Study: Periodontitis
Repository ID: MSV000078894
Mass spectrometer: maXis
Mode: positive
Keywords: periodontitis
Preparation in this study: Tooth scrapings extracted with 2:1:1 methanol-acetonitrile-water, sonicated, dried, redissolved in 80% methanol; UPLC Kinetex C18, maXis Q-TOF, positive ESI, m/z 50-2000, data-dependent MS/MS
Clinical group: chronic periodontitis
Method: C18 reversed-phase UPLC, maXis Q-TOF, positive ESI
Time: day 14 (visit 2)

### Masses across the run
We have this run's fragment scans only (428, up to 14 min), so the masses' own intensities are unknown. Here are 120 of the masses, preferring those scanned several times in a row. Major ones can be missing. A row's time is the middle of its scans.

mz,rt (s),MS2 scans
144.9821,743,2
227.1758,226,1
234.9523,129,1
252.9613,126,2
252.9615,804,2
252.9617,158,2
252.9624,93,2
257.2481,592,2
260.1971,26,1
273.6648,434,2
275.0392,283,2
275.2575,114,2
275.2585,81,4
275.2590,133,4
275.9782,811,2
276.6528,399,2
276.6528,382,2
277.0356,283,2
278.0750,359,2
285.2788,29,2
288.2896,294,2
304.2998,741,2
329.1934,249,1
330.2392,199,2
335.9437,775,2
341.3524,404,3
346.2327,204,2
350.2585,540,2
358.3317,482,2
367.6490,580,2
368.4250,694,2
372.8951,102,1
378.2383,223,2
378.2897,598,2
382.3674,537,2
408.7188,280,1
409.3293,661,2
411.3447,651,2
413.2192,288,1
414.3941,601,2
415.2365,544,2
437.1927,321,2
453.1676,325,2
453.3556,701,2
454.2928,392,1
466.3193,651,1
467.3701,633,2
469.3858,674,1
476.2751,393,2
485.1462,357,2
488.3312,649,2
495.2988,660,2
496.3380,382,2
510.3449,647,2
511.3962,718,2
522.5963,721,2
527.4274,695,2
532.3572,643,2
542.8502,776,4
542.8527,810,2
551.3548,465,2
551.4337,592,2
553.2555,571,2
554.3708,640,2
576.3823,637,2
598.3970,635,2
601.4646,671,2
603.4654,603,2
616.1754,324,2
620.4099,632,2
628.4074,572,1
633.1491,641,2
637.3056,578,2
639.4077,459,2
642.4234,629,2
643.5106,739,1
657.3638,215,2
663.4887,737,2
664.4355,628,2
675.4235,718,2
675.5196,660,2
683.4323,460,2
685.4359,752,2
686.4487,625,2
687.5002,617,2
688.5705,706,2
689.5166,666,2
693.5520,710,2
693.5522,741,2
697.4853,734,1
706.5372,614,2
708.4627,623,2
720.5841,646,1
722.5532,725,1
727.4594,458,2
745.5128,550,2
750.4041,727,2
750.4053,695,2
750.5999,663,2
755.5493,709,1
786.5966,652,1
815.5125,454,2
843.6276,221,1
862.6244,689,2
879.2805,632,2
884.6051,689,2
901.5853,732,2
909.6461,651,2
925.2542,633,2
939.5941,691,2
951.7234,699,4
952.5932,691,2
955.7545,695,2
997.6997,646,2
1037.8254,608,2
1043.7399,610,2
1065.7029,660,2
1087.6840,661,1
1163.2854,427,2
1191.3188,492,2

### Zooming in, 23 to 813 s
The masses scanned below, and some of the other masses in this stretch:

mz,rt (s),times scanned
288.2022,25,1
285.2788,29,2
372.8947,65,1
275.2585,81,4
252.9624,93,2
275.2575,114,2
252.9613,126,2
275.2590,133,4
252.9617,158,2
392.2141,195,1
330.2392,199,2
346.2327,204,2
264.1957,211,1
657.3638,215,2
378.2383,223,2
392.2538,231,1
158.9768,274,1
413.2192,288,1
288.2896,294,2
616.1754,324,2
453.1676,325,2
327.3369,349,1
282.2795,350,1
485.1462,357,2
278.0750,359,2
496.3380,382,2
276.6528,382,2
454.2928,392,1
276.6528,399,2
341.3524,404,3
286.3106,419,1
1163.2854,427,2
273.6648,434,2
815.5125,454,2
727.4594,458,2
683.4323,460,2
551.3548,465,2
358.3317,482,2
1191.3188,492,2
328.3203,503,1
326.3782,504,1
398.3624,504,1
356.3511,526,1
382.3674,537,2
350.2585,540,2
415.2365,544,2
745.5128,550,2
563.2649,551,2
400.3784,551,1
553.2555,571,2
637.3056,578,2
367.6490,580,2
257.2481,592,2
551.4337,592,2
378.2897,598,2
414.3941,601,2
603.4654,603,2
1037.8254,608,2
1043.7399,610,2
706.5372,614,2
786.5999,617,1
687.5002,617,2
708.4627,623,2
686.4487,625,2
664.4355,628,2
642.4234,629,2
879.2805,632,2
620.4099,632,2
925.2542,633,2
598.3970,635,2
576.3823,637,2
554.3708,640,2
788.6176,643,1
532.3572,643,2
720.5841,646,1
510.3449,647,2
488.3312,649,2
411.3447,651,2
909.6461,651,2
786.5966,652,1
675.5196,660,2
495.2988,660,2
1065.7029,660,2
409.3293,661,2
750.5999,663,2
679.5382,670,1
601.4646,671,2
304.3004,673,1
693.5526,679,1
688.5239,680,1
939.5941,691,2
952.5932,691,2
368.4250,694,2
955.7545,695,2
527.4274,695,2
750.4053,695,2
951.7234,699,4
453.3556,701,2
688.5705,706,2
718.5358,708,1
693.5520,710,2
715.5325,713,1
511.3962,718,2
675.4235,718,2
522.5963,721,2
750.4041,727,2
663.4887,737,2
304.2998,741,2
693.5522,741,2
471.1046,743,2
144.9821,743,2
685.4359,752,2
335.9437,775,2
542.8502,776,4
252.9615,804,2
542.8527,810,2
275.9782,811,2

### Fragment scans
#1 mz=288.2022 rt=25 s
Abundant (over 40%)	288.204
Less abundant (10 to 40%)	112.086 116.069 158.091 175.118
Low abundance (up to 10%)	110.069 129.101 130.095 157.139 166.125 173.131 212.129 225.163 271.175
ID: Precursor loses NH3 to 271.175.

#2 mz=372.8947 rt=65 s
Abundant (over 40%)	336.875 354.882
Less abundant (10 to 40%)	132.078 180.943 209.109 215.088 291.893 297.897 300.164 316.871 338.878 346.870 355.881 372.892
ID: Precursor loses H2O to 354.882, 2 H2O to 336.875.

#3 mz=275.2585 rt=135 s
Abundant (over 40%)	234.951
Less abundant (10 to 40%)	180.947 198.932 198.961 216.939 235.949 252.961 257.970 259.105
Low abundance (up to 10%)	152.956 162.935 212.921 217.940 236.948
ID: Best ion formula, uncertain: C16H35O3+. This spectrum alone may not be enough to confirm it. Much of the strong signal is not assigned to this ion.

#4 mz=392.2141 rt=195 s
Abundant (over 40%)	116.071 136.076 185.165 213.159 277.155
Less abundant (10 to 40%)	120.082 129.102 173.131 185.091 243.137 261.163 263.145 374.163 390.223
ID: By mass alone: 120.082 C8H10N+, 116.071 C5H10NO2+. Commonly read as 120.082 (phenylalanine immonium), though other structures fit.

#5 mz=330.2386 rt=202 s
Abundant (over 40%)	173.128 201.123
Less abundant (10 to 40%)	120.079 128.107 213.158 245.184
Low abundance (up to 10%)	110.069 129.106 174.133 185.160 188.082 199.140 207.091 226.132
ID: Best ion formula, uncertain: C16H32N3O4+. This scan alone may not settle the call. Estimated probability 0.83.
Candidates for C16H31N3O4 [M+H]+, with the chance of each: Leu-Val-Val, CC(C)CC(N)C(=O)NC(C(=O)NC(C(=O)O)C(C)C)C(C)C, p=0.14; Ile-Val-Val, CCC(C)C(N)C(=O)NC(C(=O)NC(C(=O)O)C(C)C)C(C)C, p=0.11; Val-Val-Ile, CCC(C)C(NC(=O)C(NC(=O)C(N)C(C)C)C(C)C)C(=O)O, p=0.07; Val-Ile-Val, CCC(C)C(NC(=O)C(N)C(C)C)C(=O)NC(C(=O)O)C(C)C, p=0.05; none of these, p=0.63

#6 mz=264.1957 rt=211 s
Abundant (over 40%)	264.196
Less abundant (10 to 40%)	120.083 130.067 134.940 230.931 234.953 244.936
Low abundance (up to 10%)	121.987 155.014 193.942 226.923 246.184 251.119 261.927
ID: Precursor loses H2O to 246.184. Peaks explained: 246.184 C16H24NO+, 130.067 C9H8N+, 120.083 C8H10N+. Best ion formula, uncertain: C16H26NO2+.

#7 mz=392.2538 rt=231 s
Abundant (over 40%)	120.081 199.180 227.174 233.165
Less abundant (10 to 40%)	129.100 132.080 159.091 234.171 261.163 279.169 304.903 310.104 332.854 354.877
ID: Fragments: 227.174 C12H23N2O2+, 199.180 C11H23N2O+, 120.081 C8H10N+. Best ion formula, uncertain: C21H34N3O4+. Estimated probability 0.57.
Candidates for C21H33N3O4 [M+H]+, with the chance of each: Phe-Leu-Leu, CC(C)CC(NC(=O)C(CC(C)C)NC(=O)C(N)Cc1ccccc1)C(=O)O, p=0.09; Leu-Leu-Phe, CC(C)CC(N)C(=O)NC(CC(C)C)C(=O)NC(Cc1ccccc1)C(=O)O, p=0.07; Phe-Leu-Ile, CCC(C)C(NC(=O)C(CC(C)C)NC(=O)C(N)Cc1ccccc1)C(=O)O, p=0.05; Phe-Ile-Leu, CCC(C)C(NC(=O)C(N)Cc1ccccc1)C(=O)NC(CC(C)C)C(=O)O, p=0.05; Leu-Phe-Leu, CC(C)CC(N)C(=O)NC(Cc1ccccc1)C(=O)NC(CC(C)C)C(=O)O, p=0.04; none of these, p=0.70

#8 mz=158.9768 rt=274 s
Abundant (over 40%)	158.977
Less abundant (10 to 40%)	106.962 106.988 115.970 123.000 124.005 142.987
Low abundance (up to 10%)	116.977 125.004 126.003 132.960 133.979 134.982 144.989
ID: Likely inorganic or metal-containing ion. This scan alone may not settle the call. Estimated probability 0.78.

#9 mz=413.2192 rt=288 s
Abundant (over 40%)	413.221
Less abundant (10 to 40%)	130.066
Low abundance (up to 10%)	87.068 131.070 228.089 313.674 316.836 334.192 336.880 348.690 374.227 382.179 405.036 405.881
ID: Precursor loses CH5N to 382.179.

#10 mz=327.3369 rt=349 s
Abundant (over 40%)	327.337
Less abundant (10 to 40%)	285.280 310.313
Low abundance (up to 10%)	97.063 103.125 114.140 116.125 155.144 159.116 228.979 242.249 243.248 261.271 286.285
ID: Precursor loses NH3 to 310.313. By mass alone: 103.125 C5H15N2+.

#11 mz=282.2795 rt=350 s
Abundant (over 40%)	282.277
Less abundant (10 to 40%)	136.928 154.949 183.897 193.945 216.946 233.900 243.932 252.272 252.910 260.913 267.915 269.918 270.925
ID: Best ion formula, uncertain: C18H36NO+. Much of the strong signal is not assigned to this ion.

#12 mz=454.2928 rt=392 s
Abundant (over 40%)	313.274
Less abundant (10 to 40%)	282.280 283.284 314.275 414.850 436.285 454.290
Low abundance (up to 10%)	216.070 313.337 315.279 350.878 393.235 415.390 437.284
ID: Fragments: 436.285 C21H43NO6P+, 313.274 C19H37O3+, 282.280 C18H36NO+. LPE 16:0, C21H44NO7P, [M+H]+; lysophosphatidylethanolamine by its class-specific fragments. Branching and the place of the chain on the backbone are not determined.

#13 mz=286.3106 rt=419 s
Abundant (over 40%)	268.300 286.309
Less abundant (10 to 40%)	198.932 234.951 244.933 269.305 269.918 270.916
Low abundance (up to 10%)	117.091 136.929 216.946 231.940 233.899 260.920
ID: Precursor loses H2O to 268.300. Tentatively the lipid SPB 18:0;O (C18H39NO, [M+H]+). Estimated probability 0.58.

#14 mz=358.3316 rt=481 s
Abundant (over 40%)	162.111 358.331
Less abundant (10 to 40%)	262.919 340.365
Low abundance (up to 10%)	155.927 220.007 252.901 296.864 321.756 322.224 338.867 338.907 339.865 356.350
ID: Best ion formula, uncertain: C21H44NO3+.

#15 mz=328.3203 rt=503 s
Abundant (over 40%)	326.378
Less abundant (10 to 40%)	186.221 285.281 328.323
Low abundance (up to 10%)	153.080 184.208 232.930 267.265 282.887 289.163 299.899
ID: Best ion formula, uncertain: C20H42NO2+. Much of the strong signal is not assigned to this ion.

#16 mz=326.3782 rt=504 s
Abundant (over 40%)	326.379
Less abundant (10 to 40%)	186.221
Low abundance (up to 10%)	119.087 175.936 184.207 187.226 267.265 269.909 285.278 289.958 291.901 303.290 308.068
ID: Didecyl-dimethylammonium, CCCCCCCCCC[N+](C)(C)CCCCCCCCCC or a close isomer (C22H48N, [M]+). Estimated probability 0.92. Likely class: Organonitrogen compounds.
Candidates for C22H48N [M]+, with the chance of each: Didecyl-dimethylammonium, CCCCCCCCCC[N+](C)(C)CCCCCCCCCC, p=0.39; none of these, p=0.61

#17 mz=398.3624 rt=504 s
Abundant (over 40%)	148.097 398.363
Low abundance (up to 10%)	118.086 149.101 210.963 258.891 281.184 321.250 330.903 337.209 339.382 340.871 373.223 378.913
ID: By mass alone: 148.097 C6H14NO3+, 118.086 C5H12NO2+.

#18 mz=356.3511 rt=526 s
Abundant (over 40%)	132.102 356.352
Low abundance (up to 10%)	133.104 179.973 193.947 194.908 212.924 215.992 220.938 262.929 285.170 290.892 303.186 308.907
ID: Best ion formula, uncertain: C22H46NO2+. Estimated probability 0.57.

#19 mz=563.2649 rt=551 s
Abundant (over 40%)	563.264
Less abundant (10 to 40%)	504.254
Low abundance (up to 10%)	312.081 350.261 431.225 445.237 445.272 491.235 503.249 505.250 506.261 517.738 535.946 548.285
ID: Precursor loses C2H4O2 to 503.249, C5H8O4 to 431.225.

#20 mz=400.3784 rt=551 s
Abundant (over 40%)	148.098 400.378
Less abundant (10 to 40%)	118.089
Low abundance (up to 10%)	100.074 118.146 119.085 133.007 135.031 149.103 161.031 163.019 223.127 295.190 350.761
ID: Formula candidates: C24H50NO3+, score 0.43.

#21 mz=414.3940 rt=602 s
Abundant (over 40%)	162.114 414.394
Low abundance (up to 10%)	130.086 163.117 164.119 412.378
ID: Best ion formula, uncertain: C25H52NO3+. Estimated probability 0.58.

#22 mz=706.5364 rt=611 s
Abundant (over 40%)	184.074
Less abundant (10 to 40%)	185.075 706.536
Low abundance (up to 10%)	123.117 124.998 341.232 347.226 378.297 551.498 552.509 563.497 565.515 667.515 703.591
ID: [M+H]+ of PC 30:0, C38H76NO8P (rule-based lipid annotation).

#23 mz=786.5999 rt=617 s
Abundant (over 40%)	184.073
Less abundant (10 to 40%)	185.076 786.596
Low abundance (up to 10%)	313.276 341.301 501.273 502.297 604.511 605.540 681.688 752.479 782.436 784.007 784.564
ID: Assigned ions: 502.297 C25H45NO7P+, 313.276 C19H37O3+, 184.073 C5H15NO4P+. Lipid: PC 36:2 (C44H84NO8P, [M+H]+).

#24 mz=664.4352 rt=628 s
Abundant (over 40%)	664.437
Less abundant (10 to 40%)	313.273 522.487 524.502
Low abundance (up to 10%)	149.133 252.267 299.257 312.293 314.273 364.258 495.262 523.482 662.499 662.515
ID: By mass alone: 149.133 C11H17+.

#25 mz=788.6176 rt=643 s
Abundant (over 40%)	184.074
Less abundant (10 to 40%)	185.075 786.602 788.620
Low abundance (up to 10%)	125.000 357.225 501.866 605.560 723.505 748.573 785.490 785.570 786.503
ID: phosphatidylcholine; PC 36:1; C44H86NO8P; [M+H]+. Only the total of carbons and double bonds is known.

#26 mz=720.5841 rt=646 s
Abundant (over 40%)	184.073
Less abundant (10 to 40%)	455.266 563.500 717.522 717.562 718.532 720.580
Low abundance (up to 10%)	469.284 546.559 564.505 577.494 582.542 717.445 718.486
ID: Probably PC O-32:0, C40H82NO7P, as [M+H]+. This scan alone may not settle the call. Estimated probability 0.73.

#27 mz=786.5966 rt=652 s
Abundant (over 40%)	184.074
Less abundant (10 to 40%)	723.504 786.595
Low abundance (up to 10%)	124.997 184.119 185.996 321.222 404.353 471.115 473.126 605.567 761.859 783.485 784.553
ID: [M+H]+ of PC 36:2, C44H84NO8P (rule-based lipid annotation). Sum composition; the individual chains are not resolved.

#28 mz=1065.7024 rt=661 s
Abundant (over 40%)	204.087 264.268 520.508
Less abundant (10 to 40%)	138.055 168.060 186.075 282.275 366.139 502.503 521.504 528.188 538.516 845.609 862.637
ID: Best ion formula, uncertain: C54H101N2O18+. Estimated probability 0.75. Likely class: Sphingolipids.
Candidates for C54H100N2O18 [M+H]+, with the chance of each: CCCCCCCCCCCCCC=CC(O)C(COC1OC(CO)C(OC2OC(CO)C(O)C(OC3OC(CO)C(O)C(O)C3NC(C)=O)C2O)C(O)C1O)NC(=O)CCCCCCCCCCCCCCC, p=0.15; GA2 d18:1/16:0, CCCCCCCCCCCCCC=CC(O)C(COC1OC(CO)C(OC2OC(CO)C(OC3OC(CO)C(O)C(O)C3NC(C)=O)C(O)C2O)C(O)C1O)NC(=O)CCCCCCCCCCCCCCC, p=0.14; GA2 d18:0/16:1, CCCCCCCCCC=CCCCCC(=O)NC(COC1OC(CO)C(OC2OC(CO)C(OC3OC(CO)C(O)C(O)C3NC(C)=O)C(O)C2O)C(O)C1O)C(O)CCCCCCCCCCCCCCC, p=0.13; GA2 d20:0/14:1, CCCCC=CCCCCCCCC(=O)NC(COC1OC(CO)C(OC2OC(CO)C(OC3OC(CO)C(O)C(O)C3NC(C)=O)C(O)C2O)C(O)C1O)C(O)CCCCCCCCCCCCCCCCC, p=0.08; none of these, p=0.50

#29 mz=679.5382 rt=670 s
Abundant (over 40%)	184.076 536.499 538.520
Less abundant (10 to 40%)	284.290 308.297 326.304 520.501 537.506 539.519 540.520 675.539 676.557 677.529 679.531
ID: Assigned product ions: 539.519 C33H67N2O3+, 538.520 C34H68NO3+, 326.304 C20H40NO2+, 308.297 C20H38NO+, 184.076 C12H10NO+. Composition C36H76N2O7P+; not identified further. Estimated probability 0.97.

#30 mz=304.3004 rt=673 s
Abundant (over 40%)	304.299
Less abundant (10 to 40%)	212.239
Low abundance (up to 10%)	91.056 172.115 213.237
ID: Fragment formulas: 212.239 C14H30N+, 91.056 C7H7+. Composition C21H38N+; not identified further. Estimated probability 1.00. Likely class: Benzene and substituted derivatives.

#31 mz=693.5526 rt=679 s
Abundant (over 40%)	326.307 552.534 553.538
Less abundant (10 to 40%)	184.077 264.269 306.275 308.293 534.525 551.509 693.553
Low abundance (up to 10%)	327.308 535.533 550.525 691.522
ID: Peaks explained: 552.534 C35H70NO3+, 326.307 C20H40NO2+, 308.293 C20H38NO+, 184.077 C12H10NO+. Composition C37H78N2O7P+; not identified further. Estimated probability 0.92. Likely class: Organic phosphoric acids and derivatives.

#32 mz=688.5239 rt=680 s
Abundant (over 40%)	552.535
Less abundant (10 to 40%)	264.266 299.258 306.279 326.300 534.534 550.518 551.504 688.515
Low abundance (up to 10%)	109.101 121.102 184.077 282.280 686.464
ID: By mass alone: 121.102 C9H13+. Formula candidates: C38H75NO7P+, score 0.35.

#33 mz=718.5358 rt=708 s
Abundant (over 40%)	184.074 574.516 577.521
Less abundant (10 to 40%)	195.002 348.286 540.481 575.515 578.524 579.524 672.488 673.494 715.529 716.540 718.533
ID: Precursor loses C2H8NO4P to 577.521. Assigned product ions: 577.521 C37H69O4+, 575.515 C34H72O4P+, 540.481 C36H62NO2+. Best ion formula, uncertain: C39H77NO8P+. Estimated probability 0.80. Likely class: Glycerophospholipids.

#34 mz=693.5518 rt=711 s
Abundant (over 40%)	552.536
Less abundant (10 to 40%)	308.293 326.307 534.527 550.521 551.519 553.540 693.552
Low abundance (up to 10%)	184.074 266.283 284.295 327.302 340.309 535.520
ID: Peaks explained: 552.536 C35H70NO3+, 551.519 C34H67N2O3+, 550.521 C35H68NO3+, 534.527 C35H68NO2+, 326.307 C20H40NO2+, 308.293 C20H38NO+. Composition C37H78N2O7P+; not identified further. Estimated probability 0.92. Likely class: Organic phosphoric acids and derivatives.

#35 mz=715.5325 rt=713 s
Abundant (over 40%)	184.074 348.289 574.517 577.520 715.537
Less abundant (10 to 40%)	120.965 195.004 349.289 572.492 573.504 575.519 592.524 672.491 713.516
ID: Composition C37H77N2NaO7P+; not identified further. Estimated probability 0.93. Likely class: Organic phosphoric acids and derivatives. Another ion of the same compound would help confirm this.

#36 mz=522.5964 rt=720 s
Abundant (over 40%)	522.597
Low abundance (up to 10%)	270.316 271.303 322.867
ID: Composition C36H76N+; not identified further.

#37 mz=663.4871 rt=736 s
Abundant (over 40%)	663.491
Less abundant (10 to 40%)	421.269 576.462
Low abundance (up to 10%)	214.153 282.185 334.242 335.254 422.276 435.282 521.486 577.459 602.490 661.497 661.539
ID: [M+Na]+ of C36H68N2O7; a weak lead is Topostin D (D640), CCCCCCCCCCCCCC(CC(=O)NCC(=O)NC(CO)C(=O)O)OC(=O)CCCCCCCCCCCC(C)C or something close to it. Estimated probability 0.52. Likely class: Carboxylic acids and derivatives. This scan alone may not settle the call.

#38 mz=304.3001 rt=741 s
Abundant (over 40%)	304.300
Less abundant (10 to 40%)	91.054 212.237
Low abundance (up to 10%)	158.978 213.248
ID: Fragment formulas: 212.237 C14H30N+, 91.054 C7H7+. Benzododecinium, CCCCCCCCCCCC[N+](C)(C)Cc1ccccc1 or a close isomer (C21H38N, [M]+). Estimated probability 0.96. Likely class: Benzene and substituted derivatives.

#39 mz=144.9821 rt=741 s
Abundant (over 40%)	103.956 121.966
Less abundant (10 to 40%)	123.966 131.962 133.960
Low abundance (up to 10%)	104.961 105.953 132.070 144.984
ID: Likely inorganic or metal-containing ion. Estimated probability 0.80.

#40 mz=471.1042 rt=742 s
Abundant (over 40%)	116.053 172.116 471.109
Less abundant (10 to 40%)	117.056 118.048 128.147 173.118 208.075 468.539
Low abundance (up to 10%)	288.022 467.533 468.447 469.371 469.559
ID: Probably not a sample metabolite as such: aluminium adduct ion, AlC17H25O12Na+. Estimated probability 0.61.

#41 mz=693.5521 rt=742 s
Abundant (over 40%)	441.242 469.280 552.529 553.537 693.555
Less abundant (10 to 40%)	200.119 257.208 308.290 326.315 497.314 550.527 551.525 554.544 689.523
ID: Precursor loses C2H8NO4P to 552.529. Probably PE-Cer 35:0;O3, C37H77N2O7P, as [M+H]+. This scan alone may not settle the call. Estimated probability 0.78.

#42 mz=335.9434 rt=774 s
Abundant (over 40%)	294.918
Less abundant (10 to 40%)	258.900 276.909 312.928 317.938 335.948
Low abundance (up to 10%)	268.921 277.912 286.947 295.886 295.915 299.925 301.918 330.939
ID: Likely inorganic or metal-containing ion. Estimated probability 0.80.

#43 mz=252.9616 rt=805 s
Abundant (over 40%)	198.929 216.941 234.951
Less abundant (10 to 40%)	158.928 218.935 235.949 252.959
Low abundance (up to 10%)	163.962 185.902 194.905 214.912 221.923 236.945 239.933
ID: Likely inorganic or metal-containing ion. This scan alone may not settle the call. Estimated probability 0.78.

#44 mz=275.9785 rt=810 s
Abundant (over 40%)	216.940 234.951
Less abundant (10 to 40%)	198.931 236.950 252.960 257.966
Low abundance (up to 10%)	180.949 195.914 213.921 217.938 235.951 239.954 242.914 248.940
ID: Likely inorganic or metal-containing ion. Estimated probability 0.80.

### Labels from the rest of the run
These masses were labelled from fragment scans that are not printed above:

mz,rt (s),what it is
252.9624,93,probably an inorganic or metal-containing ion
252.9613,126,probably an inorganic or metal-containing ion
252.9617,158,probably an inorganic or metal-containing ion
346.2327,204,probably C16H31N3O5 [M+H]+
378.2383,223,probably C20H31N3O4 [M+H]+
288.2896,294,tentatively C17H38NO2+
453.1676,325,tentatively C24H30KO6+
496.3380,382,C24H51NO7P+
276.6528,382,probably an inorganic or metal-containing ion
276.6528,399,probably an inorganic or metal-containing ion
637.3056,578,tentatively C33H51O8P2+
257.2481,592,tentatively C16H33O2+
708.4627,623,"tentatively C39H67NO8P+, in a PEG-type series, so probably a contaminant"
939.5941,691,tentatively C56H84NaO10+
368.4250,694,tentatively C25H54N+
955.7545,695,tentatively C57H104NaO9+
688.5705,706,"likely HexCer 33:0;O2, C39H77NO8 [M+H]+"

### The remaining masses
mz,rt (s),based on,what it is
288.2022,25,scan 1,unassigned
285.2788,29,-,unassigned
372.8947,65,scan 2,unassigned
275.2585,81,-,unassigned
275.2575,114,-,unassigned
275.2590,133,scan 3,tentatively C16H35O3+ (the spectrum may be mixed)
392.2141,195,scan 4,unassigned
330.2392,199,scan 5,tentatively C16H32N3O4+
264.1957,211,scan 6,tentatively C16H26NO2+
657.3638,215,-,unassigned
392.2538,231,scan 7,tentatively C21H34N3O4+
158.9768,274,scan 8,probably an inorganic or metal-containing ion
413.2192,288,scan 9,unassigned
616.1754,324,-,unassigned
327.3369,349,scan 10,unassigned
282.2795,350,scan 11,tentatively C18H36NO+ (the spectrum may be mixed)
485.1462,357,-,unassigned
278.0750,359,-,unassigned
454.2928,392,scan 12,"LPE 16:0, C21H44NO7P [M+H]+"
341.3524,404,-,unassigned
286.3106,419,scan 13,"tentatively SPB 18:0;O, C18H39NO [M+H]+"
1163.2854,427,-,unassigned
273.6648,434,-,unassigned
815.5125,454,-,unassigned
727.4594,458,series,"likely a PEG-type polymer or detergent, in a series with steps of C2H4O"
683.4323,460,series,"likely a PEG-type polymer or detergent, in a series with steps of C2H4O"
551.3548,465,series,"likely a PEG-type polymer or detergent, in a series with steps of C2H4O"
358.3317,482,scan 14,tentatively C21H44NO3+
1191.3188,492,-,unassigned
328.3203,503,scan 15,tentatively C20H42NO2+ (the spectrum may be mixed)
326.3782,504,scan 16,"Didecyl-dimethylammonium or an isomer, C22H48N [M]+, usually a lab contaminant"
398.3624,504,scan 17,unassigned
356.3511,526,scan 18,tentatively C22H46NO2+
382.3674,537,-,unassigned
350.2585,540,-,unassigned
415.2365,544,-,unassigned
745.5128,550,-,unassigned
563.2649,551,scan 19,unassigned
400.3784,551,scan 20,unassigned
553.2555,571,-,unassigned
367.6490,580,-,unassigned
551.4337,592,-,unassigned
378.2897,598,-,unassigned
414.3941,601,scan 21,tentatively C25H52NO3+
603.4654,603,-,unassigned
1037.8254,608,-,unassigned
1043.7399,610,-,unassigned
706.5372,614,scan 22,"PC 30:0, C38H76NO8P [M+H]+"
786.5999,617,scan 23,"PC 36:2, C44H84NO8P [M+H]+"
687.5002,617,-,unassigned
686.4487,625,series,"likely a PEG-type polymer or detergent, in a series with steps of C2H4O"
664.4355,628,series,"likely a PEG-type polymer or detergent, in a series with steps of C2H4O"
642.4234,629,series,"likely a PEG-type polymer or detergent, in a series with steps of C2H4O"
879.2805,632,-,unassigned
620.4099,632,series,"likely a PEG-type polymer or detergent, in a series with steps of C2H4O"
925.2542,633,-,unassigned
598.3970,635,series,"likely a PEG-type polymer or detergent, in a series with steps of C2H4O"
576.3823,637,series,"likely a PEG-type polymer or detergent, in a series with steps of C2H4O"
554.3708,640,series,"likely a PEG-type polymer or detergent, in a series with steps of C2H4O"
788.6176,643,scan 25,"PC 36:1, C44H86NO8P [M+H]+"
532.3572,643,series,"likely a PEG-type polymer or detergent, in a series with steps of C2H4O"
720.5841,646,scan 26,"likely PC O-32:0, C40H82NO7P [M+H]+"
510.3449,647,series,"likely a PEG-type polymer or detergent, in a series with steps of C2H4O"
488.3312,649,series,"likely a PEG-type polymer or detergent, in a series with steps of C2H4O"
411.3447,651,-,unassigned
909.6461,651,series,"likely a PEG-type polymer or detergent, in a series with steps of C2H4O"
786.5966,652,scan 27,"PC 36:2, C44H84NO8P [M+H]+"
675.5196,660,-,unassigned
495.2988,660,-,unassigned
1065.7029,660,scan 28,tentatively C54H101N2O18+
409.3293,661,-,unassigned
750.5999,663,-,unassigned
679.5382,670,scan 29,C36H76N2O7P+
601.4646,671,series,"likely a PEG-type polymer or detergent, in a series with steps of C2H4O"
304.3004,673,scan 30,C21H38N+
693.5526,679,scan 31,C37H78N2O7P+
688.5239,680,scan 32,unassigned
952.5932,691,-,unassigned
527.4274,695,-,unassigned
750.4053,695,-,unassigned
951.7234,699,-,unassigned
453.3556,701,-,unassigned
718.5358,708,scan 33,tentatively C39H77NO8P+
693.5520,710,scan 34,C37H78N2O7P+
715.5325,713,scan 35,probably C37H77N2NaO7P+
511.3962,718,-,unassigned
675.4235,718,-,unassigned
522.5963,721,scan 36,probably C36H76N+
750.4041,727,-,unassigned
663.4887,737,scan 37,"tentatively Topostin D (D640) or an isomer, C36H68N2O7 [M+Na]+"
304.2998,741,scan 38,"Benzododecinium or an isomer, C21H38N [M]+, usually a lab contaminant"
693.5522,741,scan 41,"likely PE-Cer 35:0;O3, C37H77N2O7P [M+H]+"
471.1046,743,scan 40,probably an aluminium adduct ion
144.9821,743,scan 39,probably an inorganic or metal-containing ion
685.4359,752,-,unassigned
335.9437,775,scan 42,probably an inorganic or metal-containing ion
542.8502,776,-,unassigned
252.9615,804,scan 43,probably an inorganic or metal-containing ion
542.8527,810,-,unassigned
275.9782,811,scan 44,probably an inorganic or metal-containing ion